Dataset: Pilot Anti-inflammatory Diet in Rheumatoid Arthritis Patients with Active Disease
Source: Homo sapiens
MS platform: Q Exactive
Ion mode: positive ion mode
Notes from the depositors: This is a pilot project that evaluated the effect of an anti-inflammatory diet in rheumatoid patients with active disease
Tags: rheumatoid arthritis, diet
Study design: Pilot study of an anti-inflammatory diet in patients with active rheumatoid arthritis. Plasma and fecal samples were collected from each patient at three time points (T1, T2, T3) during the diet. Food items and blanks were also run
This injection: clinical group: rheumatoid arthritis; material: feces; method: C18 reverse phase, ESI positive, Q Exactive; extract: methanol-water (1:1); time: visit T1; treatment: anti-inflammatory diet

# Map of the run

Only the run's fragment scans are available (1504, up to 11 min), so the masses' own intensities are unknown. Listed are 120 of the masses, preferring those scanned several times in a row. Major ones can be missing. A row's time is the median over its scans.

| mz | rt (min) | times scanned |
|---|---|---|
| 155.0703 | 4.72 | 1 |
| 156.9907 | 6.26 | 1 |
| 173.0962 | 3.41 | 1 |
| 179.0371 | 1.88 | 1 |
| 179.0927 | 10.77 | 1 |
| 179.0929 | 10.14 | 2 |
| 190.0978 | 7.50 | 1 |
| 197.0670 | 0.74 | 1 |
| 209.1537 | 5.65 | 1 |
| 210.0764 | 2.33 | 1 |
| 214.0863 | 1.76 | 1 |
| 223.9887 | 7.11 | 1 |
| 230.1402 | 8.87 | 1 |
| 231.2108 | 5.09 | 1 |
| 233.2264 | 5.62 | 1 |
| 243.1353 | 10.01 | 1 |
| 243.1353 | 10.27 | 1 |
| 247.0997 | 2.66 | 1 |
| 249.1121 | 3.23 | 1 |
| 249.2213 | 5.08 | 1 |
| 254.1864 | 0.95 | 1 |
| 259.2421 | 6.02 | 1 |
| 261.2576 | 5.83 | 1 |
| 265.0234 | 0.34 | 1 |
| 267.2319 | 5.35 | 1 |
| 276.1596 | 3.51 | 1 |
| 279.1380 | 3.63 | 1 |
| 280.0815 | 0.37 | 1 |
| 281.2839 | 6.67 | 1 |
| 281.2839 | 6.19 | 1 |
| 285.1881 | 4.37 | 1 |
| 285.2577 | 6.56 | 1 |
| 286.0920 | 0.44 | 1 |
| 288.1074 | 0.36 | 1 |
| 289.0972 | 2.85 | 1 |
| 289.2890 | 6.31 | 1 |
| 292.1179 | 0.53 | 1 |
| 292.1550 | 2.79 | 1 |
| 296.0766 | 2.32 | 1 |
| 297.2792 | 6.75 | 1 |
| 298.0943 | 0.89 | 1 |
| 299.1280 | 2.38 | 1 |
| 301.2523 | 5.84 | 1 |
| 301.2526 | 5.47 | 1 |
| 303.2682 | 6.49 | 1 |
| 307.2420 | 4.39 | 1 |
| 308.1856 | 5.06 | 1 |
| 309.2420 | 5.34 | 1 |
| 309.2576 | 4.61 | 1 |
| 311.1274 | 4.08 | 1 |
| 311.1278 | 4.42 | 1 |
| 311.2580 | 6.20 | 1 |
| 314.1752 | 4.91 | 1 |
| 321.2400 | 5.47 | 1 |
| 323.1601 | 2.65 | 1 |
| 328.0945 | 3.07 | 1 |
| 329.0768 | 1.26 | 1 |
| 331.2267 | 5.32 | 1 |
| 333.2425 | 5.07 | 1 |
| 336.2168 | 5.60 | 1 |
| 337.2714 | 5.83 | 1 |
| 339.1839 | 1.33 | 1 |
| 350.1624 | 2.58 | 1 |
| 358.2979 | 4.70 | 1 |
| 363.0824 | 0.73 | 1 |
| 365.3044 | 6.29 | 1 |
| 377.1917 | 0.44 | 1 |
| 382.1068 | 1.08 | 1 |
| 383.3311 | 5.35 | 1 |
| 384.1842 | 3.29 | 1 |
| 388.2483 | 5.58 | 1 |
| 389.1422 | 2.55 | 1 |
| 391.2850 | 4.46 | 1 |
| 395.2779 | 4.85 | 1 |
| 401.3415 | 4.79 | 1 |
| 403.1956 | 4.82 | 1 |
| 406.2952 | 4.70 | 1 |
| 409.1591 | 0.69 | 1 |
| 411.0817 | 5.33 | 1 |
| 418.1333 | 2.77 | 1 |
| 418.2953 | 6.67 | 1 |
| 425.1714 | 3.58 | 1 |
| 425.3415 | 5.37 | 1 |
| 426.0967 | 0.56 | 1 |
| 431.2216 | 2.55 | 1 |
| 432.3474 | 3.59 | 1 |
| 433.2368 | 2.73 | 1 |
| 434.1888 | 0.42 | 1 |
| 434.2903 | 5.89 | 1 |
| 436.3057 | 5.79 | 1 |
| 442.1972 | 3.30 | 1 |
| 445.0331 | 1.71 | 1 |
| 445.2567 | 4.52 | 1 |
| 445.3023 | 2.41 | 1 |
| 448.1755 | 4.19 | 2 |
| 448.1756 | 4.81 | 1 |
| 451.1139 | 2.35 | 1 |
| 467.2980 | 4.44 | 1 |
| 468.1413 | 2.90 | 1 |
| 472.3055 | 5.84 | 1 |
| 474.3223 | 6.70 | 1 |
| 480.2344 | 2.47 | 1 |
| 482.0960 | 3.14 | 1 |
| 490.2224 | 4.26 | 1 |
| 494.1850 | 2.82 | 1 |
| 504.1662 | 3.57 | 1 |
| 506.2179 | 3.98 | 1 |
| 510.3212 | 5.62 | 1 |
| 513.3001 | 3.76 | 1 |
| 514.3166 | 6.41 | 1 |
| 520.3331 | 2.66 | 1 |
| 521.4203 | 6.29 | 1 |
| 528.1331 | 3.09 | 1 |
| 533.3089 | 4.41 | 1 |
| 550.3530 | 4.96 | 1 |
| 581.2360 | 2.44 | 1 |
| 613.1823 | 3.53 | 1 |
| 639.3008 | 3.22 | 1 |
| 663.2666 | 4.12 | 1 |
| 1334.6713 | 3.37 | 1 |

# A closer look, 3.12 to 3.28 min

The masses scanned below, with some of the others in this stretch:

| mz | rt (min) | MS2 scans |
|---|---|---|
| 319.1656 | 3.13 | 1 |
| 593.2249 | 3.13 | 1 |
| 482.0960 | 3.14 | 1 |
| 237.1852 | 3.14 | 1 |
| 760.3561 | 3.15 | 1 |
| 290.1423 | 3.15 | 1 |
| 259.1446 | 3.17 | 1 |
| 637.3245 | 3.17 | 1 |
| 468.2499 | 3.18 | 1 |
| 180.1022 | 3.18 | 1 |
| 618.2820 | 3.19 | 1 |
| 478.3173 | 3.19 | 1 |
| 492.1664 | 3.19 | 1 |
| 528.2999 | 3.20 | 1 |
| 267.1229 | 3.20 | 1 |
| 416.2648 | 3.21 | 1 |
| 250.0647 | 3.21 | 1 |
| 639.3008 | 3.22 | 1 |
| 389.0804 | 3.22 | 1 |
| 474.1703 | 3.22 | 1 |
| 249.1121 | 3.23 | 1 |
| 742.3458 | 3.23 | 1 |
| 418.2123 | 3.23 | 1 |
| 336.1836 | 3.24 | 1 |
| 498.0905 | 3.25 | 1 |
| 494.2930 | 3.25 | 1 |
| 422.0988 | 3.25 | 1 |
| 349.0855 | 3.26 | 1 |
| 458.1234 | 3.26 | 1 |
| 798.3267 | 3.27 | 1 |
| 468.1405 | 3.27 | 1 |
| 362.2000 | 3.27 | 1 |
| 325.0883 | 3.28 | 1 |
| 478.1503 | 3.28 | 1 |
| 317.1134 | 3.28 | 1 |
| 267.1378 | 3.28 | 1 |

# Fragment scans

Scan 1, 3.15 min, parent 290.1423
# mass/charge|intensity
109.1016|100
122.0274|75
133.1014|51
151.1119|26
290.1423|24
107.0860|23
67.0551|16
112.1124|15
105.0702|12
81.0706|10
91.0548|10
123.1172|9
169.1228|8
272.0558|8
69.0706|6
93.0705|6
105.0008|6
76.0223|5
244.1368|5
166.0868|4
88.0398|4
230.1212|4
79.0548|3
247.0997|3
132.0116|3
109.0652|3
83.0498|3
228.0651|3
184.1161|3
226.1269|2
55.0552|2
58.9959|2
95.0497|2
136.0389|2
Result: Ion C13H24NO4S+, likely [M+H]+ of C13H23NO4S; structure open. Class: Carboxylic acids and derivatives.
Peak formulas, by exact mass: m/z 290.1423 C13H24NO4S+ precursor; m/z 244.1368 C12H22NO2S+ loss of CH2O2; m/z 169.1228 C10H17O2+ loss of C3H7NO2S; m/z 166.0868 C9H12NO2+; m/z 151.1119 C10H15O+ loss of C3H9NO3S; m/z 133.1014 C10H13+; m/z 123.1172 C9H15+ loss of C4H9NO4S; m/z 122.0274 C3H8NO2S+ loss of C10H16O2; m/z 112.1124 C7H14N+ loss of C6H10O4S; m/z 109.1016 C8H13+ loss of C5H11NO4S; m/z 107.0860 C8H11+ loss of C5H13NO4S; m/z 105.0702 C8H9+; m/z 105.0008 C3H5O2S+ loss of C10H19NO2; m/z 93.0705 C7H9+ loss of C6H15NO4S; m/z 91.0548 C7H7+; m/z 88.0398 C3H6NO2+; m/z 81.0706 C6H9+; m/z 76.0223 C2H6NS+; m/z 69.0706 C5H9+; m/z 67.0551 C5H7+

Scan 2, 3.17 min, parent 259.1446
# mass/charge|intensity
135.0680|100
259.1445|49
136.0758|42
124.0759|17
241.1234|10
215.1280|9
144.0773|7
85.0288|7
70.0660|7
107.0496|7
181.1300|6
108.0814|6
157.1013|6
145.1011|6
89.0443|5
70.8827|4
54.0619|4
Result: Candidate ion formulas, none certain: C15H19N2O2+ 0.67. Assuming C15H19N2O2+: fragments: 157.1013 C12H13+, 145.1011 C11H13+, 136.0758 C8H10NO+, 124.0759 C7H10NO+, 108.0814 C7H10N+, 107.0496 C7H7O+, 85.0288 C4H5O2+, 70.0660 C4H8N+. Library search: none.

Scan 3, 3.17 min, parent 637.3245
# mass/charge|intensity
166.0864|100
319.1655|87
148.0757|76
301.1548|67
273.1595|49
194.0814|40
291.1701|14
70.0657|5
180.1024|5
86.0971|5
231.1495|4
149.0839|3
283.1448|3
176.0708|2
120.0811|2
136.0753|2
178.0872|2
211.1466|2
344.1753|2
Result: Ion formula probably C34H45N4O8+.
Peak formulas, by exact mass: m/z 319.1655 C17H23N2O4+; m/z 301.1548 C17H21N2O3+; m/z 291.1701 C16H23N2O3+; m/z 273.1595 C16H21N2O2+; m/z 231.1495 C14H19N2O+; m/z 194.0814 C10H12NO3+; m/z 180.1024 C10H14NO2+; m/z 166.0864 C9H12NO2+; m/z 148.0757 C9H10NO+; m/z 86.0971 C5H12N+; m/z 70.0657 C4H8N+

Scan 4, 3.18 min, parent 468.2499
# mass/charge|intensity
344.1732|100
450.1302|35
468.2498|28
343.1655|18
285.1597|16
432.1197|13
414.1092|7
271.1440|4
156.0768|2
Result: Ion formula probably C26H34N3O5+. May be an in-source fragment.
Peak formulas, by exact mass: m/z 468.2498 C26H34N3O5+ precursor; m/z 344.1732 C19H24N2O4+•; m/z 343.1655 C19H23N2O4+ loss of C7H11NO; m/z 285.1597 C17H21N2O2+ loss of C9H13NO3; m/z 271.1440 C16H19N2O2+ loss of C10H15NO3

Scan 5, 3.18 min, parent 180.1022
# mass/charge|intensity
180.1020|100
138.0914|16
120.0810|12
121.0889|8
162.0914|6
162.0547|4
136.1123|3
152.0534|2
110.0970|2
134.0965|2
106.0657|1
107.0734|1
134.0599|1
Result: The ion is C10H14NO2+.
Peak formulas, by exact mass: m/z 180.1020 C10H14NO2+ precursor; m/z 162.0914 C10H12NO+ loss of H2O; m/z 138.0914 C8H12NO+ loss of C2H2O; m/z 136.1123 C9H14N+ loss of CO2; m/z 134.0965 C9H12N+ loss of CH2O2; m/z 121.0889 C8H11N+•; m/z 120.0810 C8H10N+ loss of C2H4O2; m/z 110.0970 C7H12N+ loss of C3H2O2; m/z 106.0657 C7H8N+ loss of C3H6O2

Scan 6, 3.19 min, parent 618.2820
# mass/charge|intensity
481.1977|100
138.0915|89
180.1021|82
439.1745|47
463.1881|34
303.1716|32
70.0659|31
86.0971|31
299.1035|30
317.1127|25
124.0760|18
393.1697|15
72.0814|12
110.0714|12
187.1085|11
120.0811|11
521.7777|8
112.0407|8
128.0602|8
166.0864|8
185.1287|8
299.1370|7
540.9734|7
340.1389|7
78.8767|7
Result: Ion formula probably C34H40N3O8+. This ion alone may not settle the call.
Peak formulas, by exact mass: m/z 481.1977 C26H29N2O7+ loss of C8H11NO; m/z 463.1881 C26H27N2O6+ loss of C8H13NO2; m/z 439.1745 C23H25N3O6+•; m/z 393.1697 C24H25O5+; m/z 340.1389 C16H22NO7+; m/z 303.1716 C17H23N2O3+; m/z 299.1035 C16H15N2O4+; m/z 187.1085 C8H15N2O3+; m/z 185.1287 C9H17N2O2+; m/z 180.1021 C10H14NO2+; m/z 166.0864 C9H12NO2+; m/z 138.0915 C8H12NO+; m/z 124.0760 C7H10NO+; m/z 120.0811 C8H10N+; m/z 110.0714 C5H8N3+; m/z 86.0971 C5H12N+; m/z 72.0814 C4H10N+; m/z 70.0659 C4H8N+

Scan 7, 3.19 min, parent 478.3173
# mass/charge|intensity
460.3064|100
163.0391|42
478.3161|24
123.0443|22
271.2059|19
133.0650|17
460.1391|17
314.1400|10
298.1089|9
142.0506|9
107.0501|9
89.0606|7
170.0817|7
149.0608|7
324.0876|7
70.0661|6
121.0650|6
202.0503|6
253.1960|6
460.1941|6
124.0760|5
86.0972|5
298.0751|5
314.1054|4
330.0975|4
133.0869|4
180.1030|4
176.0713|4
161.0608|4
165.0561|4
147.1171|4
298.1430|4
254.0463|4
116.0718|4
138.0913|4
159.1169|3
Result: Candidate ion formulas, none certain: C27H44NO6+ 0.86. Assuming C27H44NO6+: assigned ions: 460.3064 C27H42NO5+, 271.2059 C19H27O+, 253.1960 C19H25+, 202.0503 C11H8NO3+, 180.1030 C10H14NO2+, 170.0817 C8H12NO3+, 163.0391 C9H7O3+, 149.0608 C9H9O2+, 142.0506 C6H8NO3+, 133.0650 C9H9O+, 124.0760 C7H10NO+, 123.0443 C7H7O2+, 121.0650 C8H9O+, 107.0501 C7H7O+, 86.0972 C5H12N+, 70.0661 C4H8N+. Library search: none.

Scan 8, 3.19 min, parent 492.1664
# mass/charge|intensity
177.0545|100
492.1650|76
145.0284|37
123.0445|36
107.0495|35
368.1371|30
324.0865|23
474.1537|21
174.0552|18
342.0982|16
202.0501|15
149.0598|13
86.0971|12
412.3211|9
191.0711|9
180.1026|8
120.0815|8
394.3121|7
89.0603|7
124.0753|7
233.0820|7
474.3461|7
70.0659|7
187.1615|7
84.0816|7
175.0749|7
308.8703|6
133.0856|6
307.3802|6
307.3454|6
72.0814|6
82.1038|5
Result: Candidate ion formulas, none certain: C27H26NO8+ 0.53. Assuming C27H26NO8+: peaks explained: 342.0982 C18H16NO6+, 324.0865 C18H14NO5+, 233.0820 C13H13O4+, 202.0501 C11H8NO3+, 191.0711 C11H11O3+, 180.1026 C10H14NO2+, 177.0545 C10H9O3+, 175.0749 C11H11O2+, 174.0552 C10H8NO2+, 149.0598 C9H9O2+, 145.0284 C9H5O2+, 124.0753 C7H10NO+, 123.0445 C7H7O2+, 120.0815 C8H10N+, 107.0495 C7H7O+, 86.0971 C5H12N+, 84.0816 C5H10N+, 72.0814 C4H10N+, 70.0659 C4H8N+. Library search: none.

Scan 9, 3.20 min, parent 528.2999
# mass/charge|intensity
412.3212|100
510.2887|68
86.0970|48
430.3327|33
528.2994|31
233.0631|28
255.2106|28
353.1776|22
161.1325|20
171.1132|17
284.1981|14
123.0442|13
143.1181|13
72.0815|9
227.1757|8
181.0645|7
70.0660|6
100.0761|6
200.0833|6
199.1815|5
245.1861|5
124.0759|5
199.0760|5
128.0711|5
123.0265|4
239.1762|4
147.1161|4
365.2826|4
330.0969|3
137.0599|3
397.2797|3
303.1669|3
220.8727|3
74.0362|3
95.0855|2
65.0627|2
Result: By mass alone: 171.1132 C8H15N2O2+, 161.1325 C12H17+, 143.1181 C7H15N2O+, 124.0759 C7H10NO+, 123.0442 C7H7O2+, 100.0761 C5H10NO+, 86.0970 C5H12N+. No formula scored well. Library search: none.

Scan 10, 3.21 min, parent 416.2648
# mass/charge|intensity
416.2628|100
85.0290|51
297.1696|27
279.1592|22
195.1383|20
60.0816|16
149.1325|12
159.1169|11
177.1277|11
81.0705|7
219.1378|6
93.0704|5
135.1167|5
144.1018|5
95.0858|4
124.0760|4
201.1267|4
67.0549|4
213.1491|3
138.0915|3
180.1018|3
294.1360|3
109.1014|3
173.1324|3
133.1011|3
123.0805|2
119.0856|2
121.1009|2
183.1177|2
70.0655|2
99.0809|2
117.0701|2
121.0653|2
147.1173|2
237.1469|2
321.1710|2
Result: Ion C21H38NO7+, likely [M+H]+ of C21H37NO7; structure open. Class: Fatty Acyls.
Peak formulas, by exact mass: m/z 416.2628 C21H38NO7+ precursor; m/z 297.1696 C16H25O5+ loss of C5H13NO2; m/z 219.1378 C14H19O2+; m/z 213.1491 C12H21O3+; m/z 195.1383 C12H19O2+; m/z 183.1177 C14H15+; m/z 180.1018 C10H14NO2+; m/z 177.1277 C12H17O+; m/z 173.1324 C13H17+; m/z 159.1169 C12H15+; m/z 149.1325 C11H17+; m/z 144.1018 C7H14NO2+; m/z 138.0915 C8H12NO+; m/z 135.1167 C10H15+; m/z 133.1011 C10H13+; m/z 124.0760 C7H10NO+; m/z 123.0805 C8H11O+; m/z 121.1009 C9H13+; m/z 119.0856 C9H11+; m/z 109.1014 C8H13+; m/z 99.0809 C6H11O+; m/z 95.0858 C7H11+; m/z 93.0704 C7H9+; m/z 85.0290 C4H5O2+; m/z 81.0705 C6H9+; m/z 70.0655 C4H8N+; m/z 67.0549 C5H7+; m/z 60.0816 C3H10N+

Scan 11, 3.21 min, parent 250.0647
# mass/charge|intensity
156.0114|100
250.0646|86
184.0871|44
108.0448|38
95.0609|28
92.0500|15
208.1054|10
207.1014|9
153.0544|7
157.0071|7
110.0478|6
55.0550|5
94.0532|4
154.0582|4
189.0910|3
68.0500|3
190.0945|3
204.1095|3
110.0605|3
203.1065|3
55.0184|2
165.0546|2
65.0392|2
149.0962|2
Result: [M+H]+ of Sulfapyridine (C11H11N3O2S); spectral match. Nc1ccc(S(=O)(=O)Nc2ccccn2)cc1. Compound class: Benzenoids > Benzene and substituted derivatives.
Peak formulas, by exact mass: m/z 250.0646 C11H12N3O2S+ precursor; m/z 184.0871 C11H10N3+ loss of H2O2S; m/z 157.0071 C5H5N2O2S+ (piece *S(=O)(=O)Nc1ccccn1); m/z 156.0114 C6H6NO2S+ (piece *S(=O)(=O)c1ccc(N)cc1); m/z 108.0448 C6H6NO+ loss of C5H6N2OS; m/z 95.0609 C5H7N2+ (piece *Nc1ccccn1); m/z 92.0500 C6H6N+ (piece *c1ccc(N)cc1); m/z 65.0392 C5H5+ loss of C6H7N3O2S

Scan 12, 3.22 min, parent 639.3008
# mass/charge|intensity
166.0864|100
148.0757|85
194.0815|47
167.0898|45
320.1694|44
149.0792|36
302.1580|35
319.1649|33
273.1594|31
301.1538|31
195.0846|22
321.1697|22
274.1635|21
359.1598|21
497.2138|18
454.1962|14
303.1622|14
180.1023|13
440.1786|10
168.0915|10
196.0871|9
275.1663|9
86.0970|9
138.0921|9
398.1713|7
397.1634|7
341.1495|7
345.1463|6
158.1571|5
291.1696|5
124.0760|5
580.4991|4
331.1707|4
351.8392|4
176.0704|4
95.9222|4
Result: By mass alone: 148.0757 C9H10NO+, 86.0970 C5H12N+. No formula scored well. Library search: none.

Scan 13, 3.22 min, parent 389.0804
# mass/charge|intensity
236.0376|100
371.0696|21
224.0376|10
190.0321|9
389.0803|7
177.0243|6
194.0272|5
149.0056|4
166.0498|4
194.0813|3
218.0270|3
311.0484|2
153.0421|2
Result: Precursor loses H2O to 371.0696. Candidate ion formulas, none certain: C18H17N2O6S+ 0.87. If right, neutral C18H16N2O6S, [M+H]+. Assuming C18H17N2O6S+: assigned ions: 371.0696 C18H15N2O5S+, 236.0376 C11H10NO3S+, 224.0376 C10H10NO3S+, 194.0272 C9H8NO2S+, 190.0321 C10H8NOS+. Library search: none.

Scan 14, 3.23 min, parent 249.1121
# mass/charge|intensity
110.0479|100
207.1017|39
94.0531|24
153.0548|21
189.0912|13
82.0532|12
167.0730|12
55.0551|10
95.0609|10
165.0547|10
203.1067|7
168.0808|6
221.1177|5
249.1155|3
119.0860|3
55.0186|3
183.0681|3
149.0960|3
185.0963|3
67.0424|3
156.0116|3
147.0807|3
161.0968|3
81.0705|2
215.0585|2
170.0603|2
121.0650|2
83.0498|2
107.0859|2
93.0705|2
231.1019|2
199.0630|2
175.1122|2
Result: Ion formula probably C14H17O4+. Much of the strong signal is not assigned to this ion.

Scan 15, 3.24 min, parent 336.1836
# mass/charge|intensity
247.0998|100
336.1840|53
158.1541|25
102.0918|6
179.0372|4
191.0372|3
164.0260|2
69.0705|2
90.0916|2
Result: [M+H]+, C18H26ClN3O, CCN(CCO)CCCC(C)Nc1ccnc2cc(Cl)ccc12, Hydroxychloroquine [level 2]. Class: Organoheterocyclic compounds > Quinolines and derivatives.
Peak formulas, by exact mass: m/z 336.1840 C18H27ClN3O+ precursor; m/z 247.0998 C14H16ClN2+ (piece *CCCC(C)Nc1ccnc2cc(Cl)ccc12); m/z 191.0372 C10H8ClN2+ loss of C8H19NO; m/z 179.0372 C9H8ClN2+ (piece *Nc1ccnc2cc(Cl)ccc12); m/z 164.0260 C9H7ClN+ (piece *c1ccnc2cc(Cl)ccc12); m/z 158.1541 C9H20NO+ (piece *C(C)CCCN(CC)CCO); m/z 102.0918 C5H12NO+ (piece *CN(CC)CCO); m/z 90.0916 C4H12NO+ (piece *N(CC)CCO); m/z 69.0705 C5H9+

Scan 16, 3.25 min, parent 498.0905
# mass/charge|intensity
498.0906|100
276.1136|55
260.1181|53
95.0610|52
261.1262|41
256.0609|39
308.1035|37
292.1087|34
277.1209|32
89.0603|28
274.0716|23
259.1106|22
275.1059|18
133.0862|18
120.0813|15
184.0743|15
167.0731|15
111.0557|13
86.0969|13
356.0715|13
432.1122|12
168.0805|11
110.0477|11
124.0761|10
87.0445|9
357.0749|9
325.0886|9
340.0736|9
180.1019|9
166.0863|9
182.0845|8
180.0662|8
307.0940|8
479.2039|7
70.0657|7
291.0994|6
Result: By mass alone: 133.0862 C6H13O3+, 124.0761 C7H10NO+, 120.0813 C8H10N+, 111.0557 C5H7N2O+, 95.0610 C5H7N2+, 89.0603 C4H9O2+, 87.0445 C4H7O2+, 86.0969 C5H12N+, 70.0657 C4H8N+. No formula scored well. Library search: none.

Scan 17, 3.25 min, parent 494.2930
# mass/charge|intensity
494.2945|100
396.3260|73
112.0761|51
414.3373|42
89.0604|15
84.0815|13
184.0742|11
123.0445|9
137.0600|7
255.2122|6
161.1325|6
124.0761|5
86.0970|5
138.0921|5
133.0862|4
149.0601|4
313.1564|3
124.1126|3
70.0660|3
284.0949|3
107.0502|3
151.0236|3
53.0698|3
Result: Ion formula probably C27H44NO5S+.
Peak formulas, by exact mass: m/z 494.2945 C27H44NO5S+ precursor; m/z 414.3373 C27H44NO2+ loss of SO3; m/z 396.3260 C27H42NO+ loss of H2O4S; m/z 284.0949 C13H18NO4S+; m/z 255.2122 C19H27+; m/z 161.1325 C12H17+; m/z 149.0601 C9H9O2+; m/z 138.0921 C8H12NO+; m/z 137.0600 C8H9O2+; m/z 124.1126 C8H14N+; m/z 124.0761 C7H10NO+; m/z 123.0445 C7H7O2+; m/z 112.0761 C6H10NO+; m/z 107.0502 C7H7O+; m/z 86.0970 C5H12N+; m/z 84.0815 C5H10N+; m/z 70.0660 C4H8N+

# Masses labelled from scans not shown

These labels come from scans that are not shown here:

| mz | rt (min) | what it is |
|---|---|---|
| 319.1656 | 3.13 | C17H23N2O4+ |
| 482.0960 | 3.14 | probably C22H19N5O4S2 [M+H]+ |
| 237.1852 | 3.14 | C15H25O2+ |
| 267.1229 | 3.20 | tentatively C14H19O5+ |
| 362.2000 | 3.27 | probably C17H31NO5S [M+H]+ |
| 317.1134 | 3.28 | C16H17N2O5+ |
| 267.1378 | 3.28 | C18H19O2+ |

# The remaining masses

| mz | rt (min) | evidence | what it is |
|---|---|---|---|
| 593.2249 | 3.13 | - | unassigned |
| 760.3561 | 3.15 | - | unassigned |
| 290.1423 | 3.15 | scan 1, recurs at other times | probably C13H23NO4S [M+H]+ (perhaps background, or a peak's tail) |
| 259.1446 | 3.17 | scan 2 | unassigned |
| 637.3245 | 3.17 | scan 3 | tentatively C34H45N4O8+ |
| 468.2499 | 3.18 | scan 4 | tentatively C26H34N3O5+ |
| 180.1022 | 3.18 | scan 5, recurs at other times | C10H14NO2+ (perhaps background, or a peak's tail) |
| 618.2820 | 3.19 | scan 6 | tentatively C34H40N3O8+ |
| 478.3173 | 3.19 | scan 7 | unassigned |
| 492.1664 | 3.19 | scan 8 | unassigned |
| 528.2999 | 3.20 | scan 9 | unassigned |
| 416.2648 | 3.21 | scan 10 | probably C21H37NO7 [M+H]+ |
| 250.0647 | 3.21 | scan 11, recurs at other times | putatively Sulfapyridine, C11H11N3O2S [M+H]+, often an added standard (perhaps background, or a peak's tail) |
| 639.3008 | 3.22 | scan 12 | unassigned |
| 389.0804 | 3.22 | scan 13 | unassigned |
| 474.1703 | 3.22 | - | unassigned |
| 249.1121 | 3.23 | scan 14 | tentatively C14H17O4+ (the spectrum may be mixed) |
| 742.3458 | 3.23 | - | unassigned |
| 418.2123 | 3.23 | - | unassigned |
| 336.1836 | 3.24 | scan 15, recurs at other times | putatively Hydroxychloroquine, C18H26ClN3O [M+H]+ (perhaps background, or a peak's tail) |
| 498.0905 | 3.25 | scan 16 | unassigned |
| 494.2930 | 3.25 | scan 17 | tentatively C27H44NO5S+ |
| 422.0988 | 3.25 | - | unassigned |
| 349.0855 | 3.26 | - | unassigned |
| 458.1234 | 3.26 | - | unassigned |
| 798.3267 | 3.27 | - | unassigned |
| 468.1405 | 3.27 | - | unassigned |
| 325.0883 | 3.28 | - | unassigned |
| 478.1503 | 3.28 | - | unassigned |